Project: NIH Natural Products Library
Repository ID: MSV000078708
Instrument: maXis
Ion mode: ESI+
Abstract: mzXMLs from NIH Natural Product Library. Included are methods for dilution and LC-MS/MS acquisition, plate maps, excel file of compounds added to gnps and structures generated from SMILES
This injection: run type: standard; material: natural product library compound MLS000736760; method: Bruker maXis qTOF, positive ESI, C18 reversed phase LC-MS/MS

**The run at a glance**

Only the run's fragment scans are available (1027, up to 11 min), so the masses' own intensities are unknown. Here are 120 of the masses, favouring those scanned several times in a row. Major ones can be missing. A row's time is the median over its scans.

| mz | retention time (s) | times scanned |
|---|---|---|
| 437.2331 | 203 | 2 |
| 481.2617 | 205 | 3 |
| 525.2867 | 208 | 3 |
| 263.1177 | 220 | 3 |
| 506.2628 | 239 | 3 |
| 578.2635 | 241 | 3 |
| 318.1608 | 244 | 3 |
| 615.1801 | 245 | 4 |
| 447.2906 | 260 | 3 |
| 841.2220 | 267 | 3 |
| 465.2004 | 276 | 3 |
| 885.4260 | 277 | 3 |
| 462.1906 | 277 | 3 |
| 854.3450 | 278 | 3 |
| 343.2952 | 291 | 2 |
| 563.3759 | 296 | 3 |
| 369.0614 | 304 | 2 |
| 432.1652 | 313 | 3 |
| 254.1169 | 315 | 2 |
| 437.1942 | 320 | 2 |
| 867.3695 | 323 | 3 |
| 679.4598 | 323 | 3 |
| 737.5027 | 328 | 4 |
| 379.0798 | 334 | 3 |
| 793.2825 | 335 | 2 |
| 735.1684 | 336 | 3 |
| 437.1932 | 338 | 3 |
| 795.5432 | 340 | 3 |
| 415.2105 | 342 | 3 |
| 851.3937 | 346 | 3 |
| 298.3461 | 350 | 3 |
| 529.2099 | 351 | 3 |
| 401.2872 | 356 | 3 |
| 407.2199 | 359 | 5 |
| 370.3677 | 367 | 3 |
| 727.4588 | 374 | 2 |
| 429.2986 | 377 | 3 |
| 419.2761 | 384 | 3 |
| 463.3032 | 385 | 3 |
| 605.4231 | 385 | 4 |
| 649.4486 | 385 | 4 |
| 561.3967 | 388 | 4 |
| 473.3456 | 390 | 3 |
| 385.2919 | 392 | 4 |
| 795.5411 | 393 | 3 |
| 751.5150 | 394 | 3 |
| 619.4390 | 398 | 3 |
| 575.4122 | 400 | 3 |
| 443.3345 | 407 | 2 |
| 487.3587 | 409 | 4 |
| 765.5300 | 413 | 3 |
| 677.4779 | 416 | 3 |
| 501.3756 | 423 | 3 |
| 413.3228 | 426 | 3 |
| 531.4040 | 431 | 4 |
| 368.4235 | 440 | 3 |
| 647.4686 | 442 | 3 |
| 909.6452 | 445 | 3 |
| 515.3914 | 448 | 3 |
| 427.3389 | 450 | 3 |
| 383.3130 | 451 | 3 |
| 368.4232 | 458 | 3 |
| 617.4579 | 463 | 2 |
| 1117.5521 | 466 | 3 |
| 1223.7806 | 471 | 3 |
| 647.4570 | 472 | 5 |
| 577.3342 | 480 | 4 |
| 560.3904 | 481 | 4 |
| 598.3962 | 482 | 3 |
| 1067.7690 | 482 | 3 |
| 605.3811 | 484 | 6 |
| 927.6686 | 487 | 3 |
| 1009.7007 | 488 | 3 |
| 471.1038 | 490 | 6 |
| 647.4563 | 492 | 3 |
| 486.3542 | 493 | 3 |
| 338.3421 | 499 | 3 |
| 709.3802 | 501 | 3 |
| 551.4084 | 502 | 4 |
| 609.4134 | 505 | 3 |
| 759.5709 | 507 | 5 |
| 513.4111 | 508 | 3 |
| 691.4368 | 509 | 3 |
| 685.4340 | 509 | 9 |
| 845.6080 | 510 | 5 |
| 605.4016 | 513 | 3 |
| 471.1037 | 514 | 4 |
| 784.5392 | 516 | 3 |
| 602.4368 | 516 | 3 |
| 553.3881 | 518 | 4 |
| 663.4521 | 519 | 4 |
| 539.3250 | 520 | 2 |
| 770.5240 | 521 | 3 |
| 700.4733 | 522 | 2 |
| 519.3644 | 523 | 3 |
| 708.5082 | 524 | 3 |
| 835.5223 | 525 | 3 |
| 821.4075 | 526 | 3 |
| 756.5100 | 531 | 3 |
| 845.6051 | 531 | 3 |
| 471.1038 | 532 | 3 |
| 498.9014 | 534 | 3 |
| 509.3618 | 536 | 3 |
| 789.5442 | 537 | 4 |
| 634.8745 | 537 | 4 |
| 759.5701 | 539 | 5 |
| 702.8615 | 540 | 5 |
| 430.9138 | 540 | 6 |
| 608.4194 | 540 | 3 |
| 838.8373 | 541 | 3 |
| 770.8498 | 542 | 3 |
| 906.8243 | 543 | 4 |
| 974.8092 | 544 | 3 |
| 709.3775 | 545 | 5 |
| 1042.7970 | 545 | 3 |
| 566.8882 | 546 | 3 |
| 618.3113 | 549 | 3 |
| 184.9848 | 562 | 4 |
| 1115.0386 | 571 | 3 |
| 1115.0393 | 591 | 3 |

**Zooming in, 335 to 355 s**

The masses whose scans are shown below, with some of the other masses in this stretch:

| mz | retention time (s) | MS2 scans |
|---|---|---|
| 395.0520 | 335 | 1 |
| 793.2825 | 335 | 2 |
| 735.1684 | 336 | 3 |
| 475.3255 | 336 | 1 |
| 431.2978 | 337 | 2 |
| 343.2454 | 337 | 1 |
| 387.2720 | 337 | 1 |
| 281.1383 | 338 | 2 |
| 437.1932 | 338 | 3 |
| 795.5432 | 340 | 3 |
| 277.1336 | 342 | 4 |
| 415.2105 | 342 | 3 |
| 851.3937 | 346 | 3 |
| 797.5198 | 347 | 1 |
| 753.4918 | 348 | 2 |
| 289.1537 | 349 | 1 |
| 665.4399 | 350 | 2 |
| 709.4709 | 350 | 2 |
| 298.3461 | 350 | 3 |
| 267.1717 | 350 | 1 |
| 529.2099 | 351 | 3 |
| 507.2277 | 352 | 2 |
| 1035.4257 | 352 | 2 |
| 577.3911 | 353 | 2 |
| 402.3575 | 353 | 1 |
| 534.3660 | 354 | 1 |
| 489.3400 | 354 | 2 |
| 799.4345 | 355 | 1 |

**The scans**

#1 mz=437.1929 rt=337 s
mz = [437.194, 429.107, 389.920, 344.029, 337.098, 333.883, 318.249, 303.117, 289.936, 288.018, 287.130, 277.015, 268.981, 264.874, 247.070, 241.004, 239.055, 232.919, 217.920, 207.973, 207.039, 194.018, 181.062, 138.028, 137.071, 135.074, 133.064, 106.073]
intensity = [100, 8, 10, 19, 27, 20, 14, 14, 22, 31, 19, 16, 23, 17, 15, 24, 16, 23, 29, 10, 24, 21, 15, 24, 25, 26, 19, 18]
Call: Ion formula probably C24H30NaO6+. This ion alone may not settle the call. Some main peaks are unassigned, so the spectrum may be mixed.

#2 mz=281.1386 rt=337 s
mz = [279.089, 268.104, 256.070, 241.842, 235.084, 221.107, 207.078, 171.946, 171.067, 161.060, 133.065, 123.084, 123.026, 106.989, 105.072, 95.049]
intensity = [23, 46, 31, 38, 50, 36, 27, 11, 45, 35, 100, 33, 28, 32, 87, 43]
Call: Ion formula probably C15H21O5+. Some main peaks are unassigned, so the spectrum may be mixed.

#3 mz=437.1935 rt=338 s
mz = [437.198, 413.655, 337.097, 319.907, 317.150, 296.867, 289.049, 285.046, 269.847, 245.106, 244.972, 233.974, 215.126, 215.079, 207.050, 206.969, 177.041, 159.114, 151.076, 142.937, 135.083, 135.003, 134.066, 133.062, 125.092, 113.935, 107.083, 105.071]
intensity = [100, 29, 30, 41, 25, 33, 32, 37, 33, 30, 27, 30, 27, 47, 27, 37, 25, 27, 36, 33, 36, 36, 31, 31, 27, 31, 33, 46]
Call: Ion formula probably C24H30NaO6+. This ion alone may not settle the call. Some main peaks are unassigned, so the spectrum may be mixed.

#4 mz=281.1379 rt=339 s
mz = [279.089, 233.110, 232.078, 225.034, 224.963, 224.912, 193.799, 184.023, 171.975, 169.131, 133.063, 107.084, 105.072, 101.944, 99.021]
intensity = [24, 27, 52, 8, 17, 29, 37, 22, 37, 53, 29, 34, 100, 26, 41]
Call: Ion formula probably C15H21O5+. This scan alone may not settle the call. Some main peaks are unassigned, so the spectrum may be mixed.

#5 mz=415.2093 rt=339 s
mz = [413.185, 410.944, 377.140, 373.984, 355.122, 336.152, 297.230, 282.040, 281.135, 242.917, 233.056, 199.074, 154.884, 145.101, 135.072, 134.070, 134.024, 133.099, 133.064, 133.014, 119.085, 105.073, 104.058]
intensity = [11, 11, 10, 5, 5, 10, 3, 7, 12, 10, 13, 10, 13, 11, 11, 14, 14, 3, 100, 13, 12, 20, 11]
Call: Ion formula probably C24H31O6+. This scan alone may not settle the call.
Assigned peaks: 281.135: C22H17+ | 199.074: C13H11O2+ | 145.101: C11H13+ | 133.064: C9H9O+ | 133.014: C4H5O5+ | 119.085: C9H11+
Chance of each structure: Schizandrin, COc1cc2c(c(OC)c1OC)-c1c(cc(OC)c(OC)c1OC)CC(C)(O)C(C)C2 as [M+H-H2O]+ 0.06 | CCc1ccc(C2OC3COC(c4ccc(CC)cc4)OC3C(C(O)CO)O2)cc1 as [M+H]+ 0.04 | Dimethyldibenzylidene sorbitol, Cc1ccc(C2OC3COC(c4ccc(C)c(C)c4)OC3C(C(O)CO)O2)cc1C as [M+H]+ 0.04 | none of these 0.86

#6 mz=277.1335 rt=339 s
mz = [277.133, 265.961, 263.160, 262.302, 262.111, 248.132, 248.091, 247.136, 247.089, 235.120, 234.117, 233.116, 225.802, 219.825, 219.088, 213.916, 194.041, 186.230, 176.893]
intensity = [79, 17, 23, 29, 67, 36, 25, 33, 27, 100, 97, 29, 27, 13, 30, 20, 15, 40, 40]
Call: The ion is C18H17N2O+. Some main peaks are unassigned, so the spectrum may be mixed.

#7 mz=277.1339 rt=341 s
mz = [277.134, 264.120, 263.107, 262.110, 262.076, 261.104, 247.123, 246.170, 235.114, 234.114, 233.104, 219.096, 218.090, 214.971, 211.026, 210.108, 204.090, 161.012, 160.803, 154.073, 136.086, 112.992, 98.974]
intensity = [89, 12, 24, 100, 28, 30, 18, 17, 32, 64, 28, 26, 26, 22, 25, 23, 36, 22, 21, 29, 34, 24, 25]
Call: The ion is C18H17N2O+. Some main peaks are unassigned, so the spectrum may be mixed.

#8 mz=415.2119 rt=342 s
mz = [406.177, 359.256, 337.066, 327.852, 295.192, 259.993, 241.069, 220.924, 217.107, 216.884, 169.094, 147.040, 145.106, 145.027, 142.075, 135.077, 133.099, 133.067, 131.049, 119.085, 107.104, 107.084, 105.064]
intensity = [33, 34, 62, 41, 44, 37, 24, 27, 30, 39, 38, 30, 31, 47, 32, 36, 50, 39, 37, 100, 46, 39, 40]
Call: Ion formula probably C24H31O6+. This scan alone may not settle the call. Some main peaks are unassigned, so the spectrum may be mixed.

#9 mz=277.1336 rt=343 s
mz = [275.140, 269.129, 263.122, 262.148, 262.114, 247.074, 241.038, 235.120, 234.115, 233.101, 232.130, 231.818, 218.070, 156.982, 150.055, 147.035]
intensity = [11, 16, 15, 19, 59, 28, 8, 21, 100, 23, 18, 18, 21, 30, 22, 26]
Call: The ion is C18H17N2O+. Some main peaks are unassigned, so the spectrum may be mixed.

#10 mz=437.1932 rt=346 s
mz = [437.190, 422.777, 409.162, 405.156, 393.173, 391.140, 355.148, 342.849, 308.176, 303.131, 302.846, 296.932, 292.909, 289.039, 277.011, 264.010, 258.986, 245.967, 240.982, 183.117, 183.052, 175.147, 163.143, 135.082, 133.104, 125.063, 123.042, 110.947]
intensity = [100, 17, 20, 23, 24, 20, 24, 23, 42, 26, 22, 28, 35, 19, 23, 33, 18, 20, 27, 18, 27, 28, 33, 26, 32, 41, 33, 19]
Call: Ion formula probably C24H30NaO6+. This ion alone may not settle the call. Some main peaks are unassigned, so the spectrum may be mixed.

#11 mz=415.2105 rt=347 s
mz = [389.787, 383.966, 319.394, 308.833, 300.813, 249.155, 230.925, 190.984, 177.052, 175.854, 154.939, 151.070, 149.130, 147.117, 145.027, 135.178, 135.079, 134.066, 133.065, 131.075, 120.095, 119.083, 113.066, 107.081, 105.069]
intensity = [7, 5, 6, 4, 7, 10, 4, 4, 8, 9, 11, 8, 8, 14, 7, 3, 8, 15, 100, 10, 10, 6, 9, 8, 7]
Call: Ion formula probably C24H31O6+. This scan alone may not settle the call.
Assigned peaks: 147.117: C11H15+ | 135.079: C9H11O+ | 133.065: C9H9O+ | 105.069: C8H9+
Chance of each structure: Schizandrin, COc1cc2c(c(OC)c1OC)-c1c(cc(OC)c(OC)c1OC)CC(C)(O)C(C)C2 as [M+H-H2O]+ 0.06 | CCc1ccc(C2OC3COC(c4ccc(CC)cc4)OC3C(C(O)CO)O2)cc1 as [M+H]+ 0.04 | Dimethyldibenzylidene sorbitol, Cc1ccc(C2OC3COC(c4ccc(C)c(C)c4)OC3C(C(O)CO)O2)cc1C as [M+H]+ 0.04 | none of these 0.86

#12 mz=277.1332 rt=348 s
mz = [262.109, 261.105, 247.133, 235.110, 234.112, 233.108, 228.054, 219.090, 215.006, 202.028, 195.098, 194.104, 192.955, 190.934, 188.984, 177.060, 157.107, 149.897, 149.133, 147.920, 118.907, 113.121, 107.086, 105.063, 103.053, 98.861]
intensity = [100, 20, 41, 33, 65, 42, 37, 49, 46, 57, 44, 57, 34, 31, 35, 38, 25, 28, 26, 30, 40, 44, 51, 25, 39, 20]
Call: Ion formula probably C18H17N2O+. Some main peaks are unassigned, so the spectrum may be mixed.

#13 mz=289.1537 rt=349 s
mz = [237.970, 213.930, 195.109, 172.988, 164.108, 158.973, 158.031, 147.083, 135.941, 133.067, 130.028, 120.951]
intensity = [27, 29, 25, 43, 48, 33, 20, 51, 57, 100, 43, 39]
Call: Ion formula probably C12H27NaO4P+. This ion alone may not settle the call. Some main peaks are unassigned, so the spectrum may be mixed.

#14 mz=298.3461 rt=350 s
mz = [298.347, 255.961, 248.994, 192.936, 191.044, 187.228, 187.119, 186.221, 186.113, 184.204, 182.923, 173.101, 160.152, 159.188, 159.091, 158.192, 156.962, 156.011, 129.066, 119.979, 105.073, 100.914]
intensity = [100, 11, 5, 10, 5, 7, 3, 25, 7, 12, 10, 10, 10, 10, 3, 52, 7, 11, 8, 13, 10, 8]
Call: Ion formula probably C20H44N+.

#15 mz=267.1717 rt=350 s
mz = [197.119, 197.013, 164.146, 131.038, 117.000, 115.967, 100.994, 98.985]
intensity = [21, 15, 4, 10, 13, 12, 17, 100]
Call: Ion C12H28O4P+, likely [M+H]+ of C12H27O4P; structure open.
Assigned peaks: 98.985: H4O4P+ (C12H24 lost)
Chance of each structure for C12H27O4P [M+H]+: Tributyl phosphate, CCCCOP(=O)(OCCCC)OCCCC 0.21 | none of these 0.79

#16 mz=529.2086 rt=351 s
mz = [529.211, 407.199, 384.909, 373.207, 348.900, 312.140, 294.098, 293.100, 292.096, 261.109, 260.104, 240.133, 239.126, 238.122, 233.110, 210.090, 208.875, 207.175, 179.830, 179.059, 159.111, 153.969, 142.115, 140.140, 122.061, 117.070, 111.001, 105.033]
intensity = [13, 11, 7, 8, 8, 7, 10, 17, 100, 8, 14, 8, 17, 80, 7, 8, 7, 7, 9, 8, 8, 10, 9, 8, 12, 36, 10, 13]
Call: C32H30N2O4, seen as [M+Na]+; assigned to Asperphenamate, O=C(NC(COC(=O)C(Cc1ccccc1)NC(=O)c1ccccc1)Cc1ccccc1)c1ccccc1.
Assigned peaks: 529.211: C32H30N2NaO4+ (precursor) | 261.109: C13H18NaO4+ | 260.104: C16H15NNaO+ | 233.110: C16H13N2+ | 122.061: C7H8NO+ (piece *NC(=O)c1ccccc1) | 117.070: C9H9+
Chance of each structure for C32H30N2O4 [M+Na]+: Asperphenamate, O=C(NC(COC(=O)C(Cc1ccccc1)NC(=O)c1ccccc1)Cc1ccccc1)c1ccccc1 0.92 | none of these 0.08

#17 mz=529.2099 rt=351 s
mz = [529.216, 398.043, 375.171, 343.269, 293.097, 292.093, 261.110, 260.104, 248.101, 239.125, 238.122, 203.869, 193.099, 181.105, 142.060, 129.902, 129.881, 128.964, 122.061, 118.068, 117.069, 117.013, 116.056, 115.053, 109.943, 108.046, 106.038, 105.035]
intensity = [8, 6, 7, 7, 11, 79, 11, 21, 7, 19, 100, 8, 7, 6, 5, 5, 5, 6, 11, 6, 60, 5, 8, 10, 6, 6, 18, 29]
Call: C32H30N2O4, seen as [M+Na]+; assigned to Asperphenamate, O=C(NC(COC(=O)C(Cc1ccccc1)NC(=O)c1ccccc1)Cc1ccccc1)c1ccccc1. Class: Carboxylic acids and derivatives.
Assigned peaks: 529.216: C32H30N2NaO4+ (precursor) | 292.093: C16H15NNaO3+ | 261.110: C13H18NaO4+ | 260.104: C16H15NNaO+ | 122.061: C7H8NO+ (piece *NC(=O)c1ccccc1) | 108.046: C6H6NO+ | 105.035: C7H5O+ benzoyl
Chance of each structure for C32H30N2O4 [M+Na]+: Asperphenamate, O=C(NC(COC(=O)C(Cc1ccccc1)NC(=O)c1ccccc1)Cc1ccccc1)c1ccccc1 0.95 | none of these 0.05

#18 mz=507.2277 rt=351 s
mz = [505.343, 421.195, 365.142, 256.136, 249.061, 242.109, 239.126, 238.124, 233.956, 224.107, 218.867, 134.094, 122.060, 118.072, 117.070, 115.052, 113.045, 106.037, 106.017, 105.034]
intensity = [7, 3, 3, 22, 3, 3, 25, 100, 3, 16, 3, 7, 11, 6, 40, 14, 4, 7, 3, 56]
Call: Appears at about the same time as scan 16, and the two masses fit one molecule, C32H30N2O4, as [M+Na]+ there and [M+H]+ here. Level 3: C32H30N2O4 | [M+H]+ | Asperphenamate or isomer | O=C(NC(COC(=O)C(Cc1ccccc1)NC(=O)c1ccccc1)Cc1ccccc1)c1ccccc1.
Assigned peaks: 256.136: C16H18NO2+ | 238.124: C16H16NO+ | 224.107: C15H14NO+ | 122.060: C7H8NO+ | 117.070: C9H9+ | 105.034: C7H5O+

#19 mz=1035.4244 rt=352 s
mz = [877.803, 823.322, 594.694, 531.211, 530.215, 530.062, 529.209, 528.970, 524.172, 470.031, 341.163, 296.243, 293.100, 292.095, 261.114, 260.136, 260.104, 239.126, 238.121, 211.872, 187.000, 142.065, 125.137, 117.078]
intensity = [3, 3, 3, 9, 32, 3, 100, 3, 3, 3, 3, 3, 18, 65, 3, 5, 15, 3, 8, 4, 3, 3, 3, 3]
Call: Comes out with scan 16, and together they fit one molecule, C32H30N2O4, as [M+Na]+ there and [2M+Na]+ here. That would make the ion C64H60N4NaO8+.

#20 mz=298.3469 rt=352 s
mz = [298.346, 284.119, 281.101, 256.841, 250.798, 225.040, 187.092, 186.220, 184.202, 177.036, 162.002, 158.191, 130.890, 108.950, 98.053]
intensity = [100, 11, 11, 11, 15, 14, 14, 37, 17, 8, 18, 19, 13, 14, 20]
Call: Ion formula probably C20H44N+. This scan alone may not settle the call. Some main peaks are unassigned, so the spectrum may be mixed.

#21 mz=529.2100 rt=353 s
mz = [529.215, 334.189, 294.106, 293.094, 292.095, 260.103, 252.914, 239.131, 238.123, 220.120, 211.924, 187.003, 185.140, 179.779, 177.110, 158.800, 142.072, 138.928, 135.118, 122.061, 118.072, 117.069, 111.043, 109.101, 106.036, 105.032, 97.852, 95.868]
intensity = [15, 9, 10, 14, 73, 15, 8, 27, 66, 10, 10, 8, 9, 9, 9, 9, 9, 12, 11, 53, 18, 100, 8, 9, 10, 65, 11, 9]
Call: Likely Asperphenamate, O=C(NC(COC(=O)C(Cc1ccccc1)NC(=O)c1ccccc1)Cc1ccccc1)c1ccccc1 (C32H30N2O4, [M+Na]+).
Assigned peaks: 529.215: C32H30N2NaO4+ (precursor) | 260.103: C16H15NNaO+ | 135.118: C10H15+ | 122.061: C7H8NO+ (piece *NC(=O)c1ccccc1) | 109.101: C8H13+
Chance of each structure for C32H30N2O4 [M+Na]+: Asperphenamate, O=C(NC(COC(=O)C(Cc1ccccc1)NC(=O)c1ccccc1)Cc1ccccc1)c1ccccc1 0.83 | none of these 0.17

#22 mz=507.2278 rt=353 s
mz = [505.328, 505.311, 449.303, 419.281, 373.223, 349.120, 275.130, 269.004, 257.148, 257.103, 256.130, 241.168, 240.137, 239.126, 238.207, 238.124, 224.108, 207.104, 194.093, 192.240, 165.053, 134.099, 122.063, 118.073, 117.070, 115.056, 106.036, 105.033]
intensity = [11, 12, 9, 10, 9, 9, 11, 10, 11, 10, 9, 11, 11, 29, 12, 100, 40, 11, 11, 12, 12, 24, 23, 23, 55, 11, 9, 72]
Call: Comes out with scan 16, and the two masses fit one molecule, C32H30N2O4, as [M+Na]+ there and [M+H]+ here. C32H30N2O4, seen as [M+H]+; assigned to Asperphenamate, O=C(NC(COC(=O)C(Cc1ccccc1)NC(=O)c1ccccc1)Cc1ccccc1)c1ccccc1.
Assigned peaks: 275.130: C16H19O4+ | 257.148: C12H21N2O4+ | 240.137: C16H18NO+ (piece *CC(Cc1ccccc1)NC(=O)c1ccccc1) | 238.124: C16H16NO+ (piece *CC(Cc1ccccc1)NC(=O)c1ccccc1) | 224.108: C15H14NO+ (piece *C(Cc1ccccc1)NC(=O)c1ccccc1) | 165.053: C9H9O3+ | 117.070: C9H9+ | 115.056: C9H7+ | 105.033: C7H5O+ benzoyl
Chance of each structure for C32H30N2O4 [M+H]+: Asperphenamate, O=C(NC(COC(=O)C(Cc1ccccc1)NC(=O)c1ccccc1)Cc1ccccc1)c1ccccc1 0.91 | none of these 0.09

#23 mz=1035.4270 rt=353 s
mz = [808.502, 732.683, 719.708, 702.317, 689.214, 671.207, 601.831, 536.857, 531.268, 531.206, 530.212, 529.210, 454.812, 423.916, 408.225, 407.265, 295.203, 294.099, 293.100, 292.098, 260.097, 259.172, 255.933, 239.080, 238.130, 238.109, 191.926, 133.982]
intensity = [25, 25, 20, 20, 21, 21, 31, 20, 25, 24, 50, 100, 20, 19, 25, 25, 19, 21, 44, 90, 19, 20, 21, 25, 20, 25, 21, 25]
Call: Appears at about the same time as scan 16, and the two masses fit one molecule, C32H30N2O4, as [M+Na]+ there and [2M+Na]+ here. So this ion is probably C64H60N4NaO8+.
Assigned peaks: 238.109: C12H16NO4+

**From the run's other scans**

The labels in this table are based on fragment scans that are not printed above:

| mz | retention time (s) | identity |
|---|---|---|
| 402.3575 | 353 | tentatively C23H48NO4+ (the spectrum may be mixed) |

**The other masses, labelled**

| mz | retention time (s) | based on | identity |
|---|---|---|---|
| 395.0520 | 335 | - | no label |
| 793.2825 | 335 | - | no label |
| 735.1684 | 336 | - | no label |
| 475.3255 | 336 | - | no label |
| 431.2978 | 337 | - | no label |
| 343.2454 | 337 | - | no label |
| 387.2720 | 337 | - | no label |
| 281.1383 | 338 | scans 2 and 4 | tentatively C15H21O5+ (the spectrum may be mixed) |
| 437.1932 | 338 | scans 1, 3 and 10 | tentatively C24H30NaO6+ (the spectrum may be mixed) |
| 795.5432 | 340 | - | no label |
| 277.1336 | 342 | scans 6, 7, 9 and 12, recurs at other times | probably C18H17N2O+ (the spectrum may be mixed) (perhaps background, or a peak's tail) |
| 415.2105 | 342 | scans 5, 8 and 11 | tentatively C24H31O6+ |
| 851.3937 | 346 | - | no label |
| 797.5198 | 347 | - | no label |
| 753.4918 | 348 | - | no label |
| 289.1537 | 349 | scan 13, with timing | probably [M+Na]+ of the molecule that gives 267.1717 (C12H27O4P) |
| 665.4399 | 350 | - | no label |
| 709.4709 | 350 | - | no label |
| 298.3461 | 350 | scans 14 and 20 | tentatively C20H44N+ |
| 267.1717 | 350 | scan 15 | probably C12H27O4P [M+H]+ |
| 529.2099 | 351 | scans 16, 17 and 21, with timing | probably [M+Na]+ of the molecule that gives 507.2277 (Asperphenamate) |
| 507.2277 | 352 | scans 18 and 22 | Asperphenamate, C32H30N2O4 [M+H]+ |
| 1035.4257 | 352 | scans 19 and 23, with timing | probably [2M+Na]+ of the molecule that gives 507.2277 (Asperphenamate) |
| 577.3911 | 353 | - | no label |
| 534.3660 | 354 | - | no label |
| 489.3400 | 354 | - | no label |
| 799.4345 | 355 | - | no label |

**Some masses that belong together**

- At 350 s, 2 masses probably come from one molecule, C12H27O4P: 267.1717 [M+H]+ and 289.1537 [M+Na]+.
- At 352 s, 3 masses probably come from one molecule, Asperphenamate (C32H30N2O4): 507.2277 [M+H]+, 529.2099 [M+Na]+ and 1035.4257 [2M+Na]+.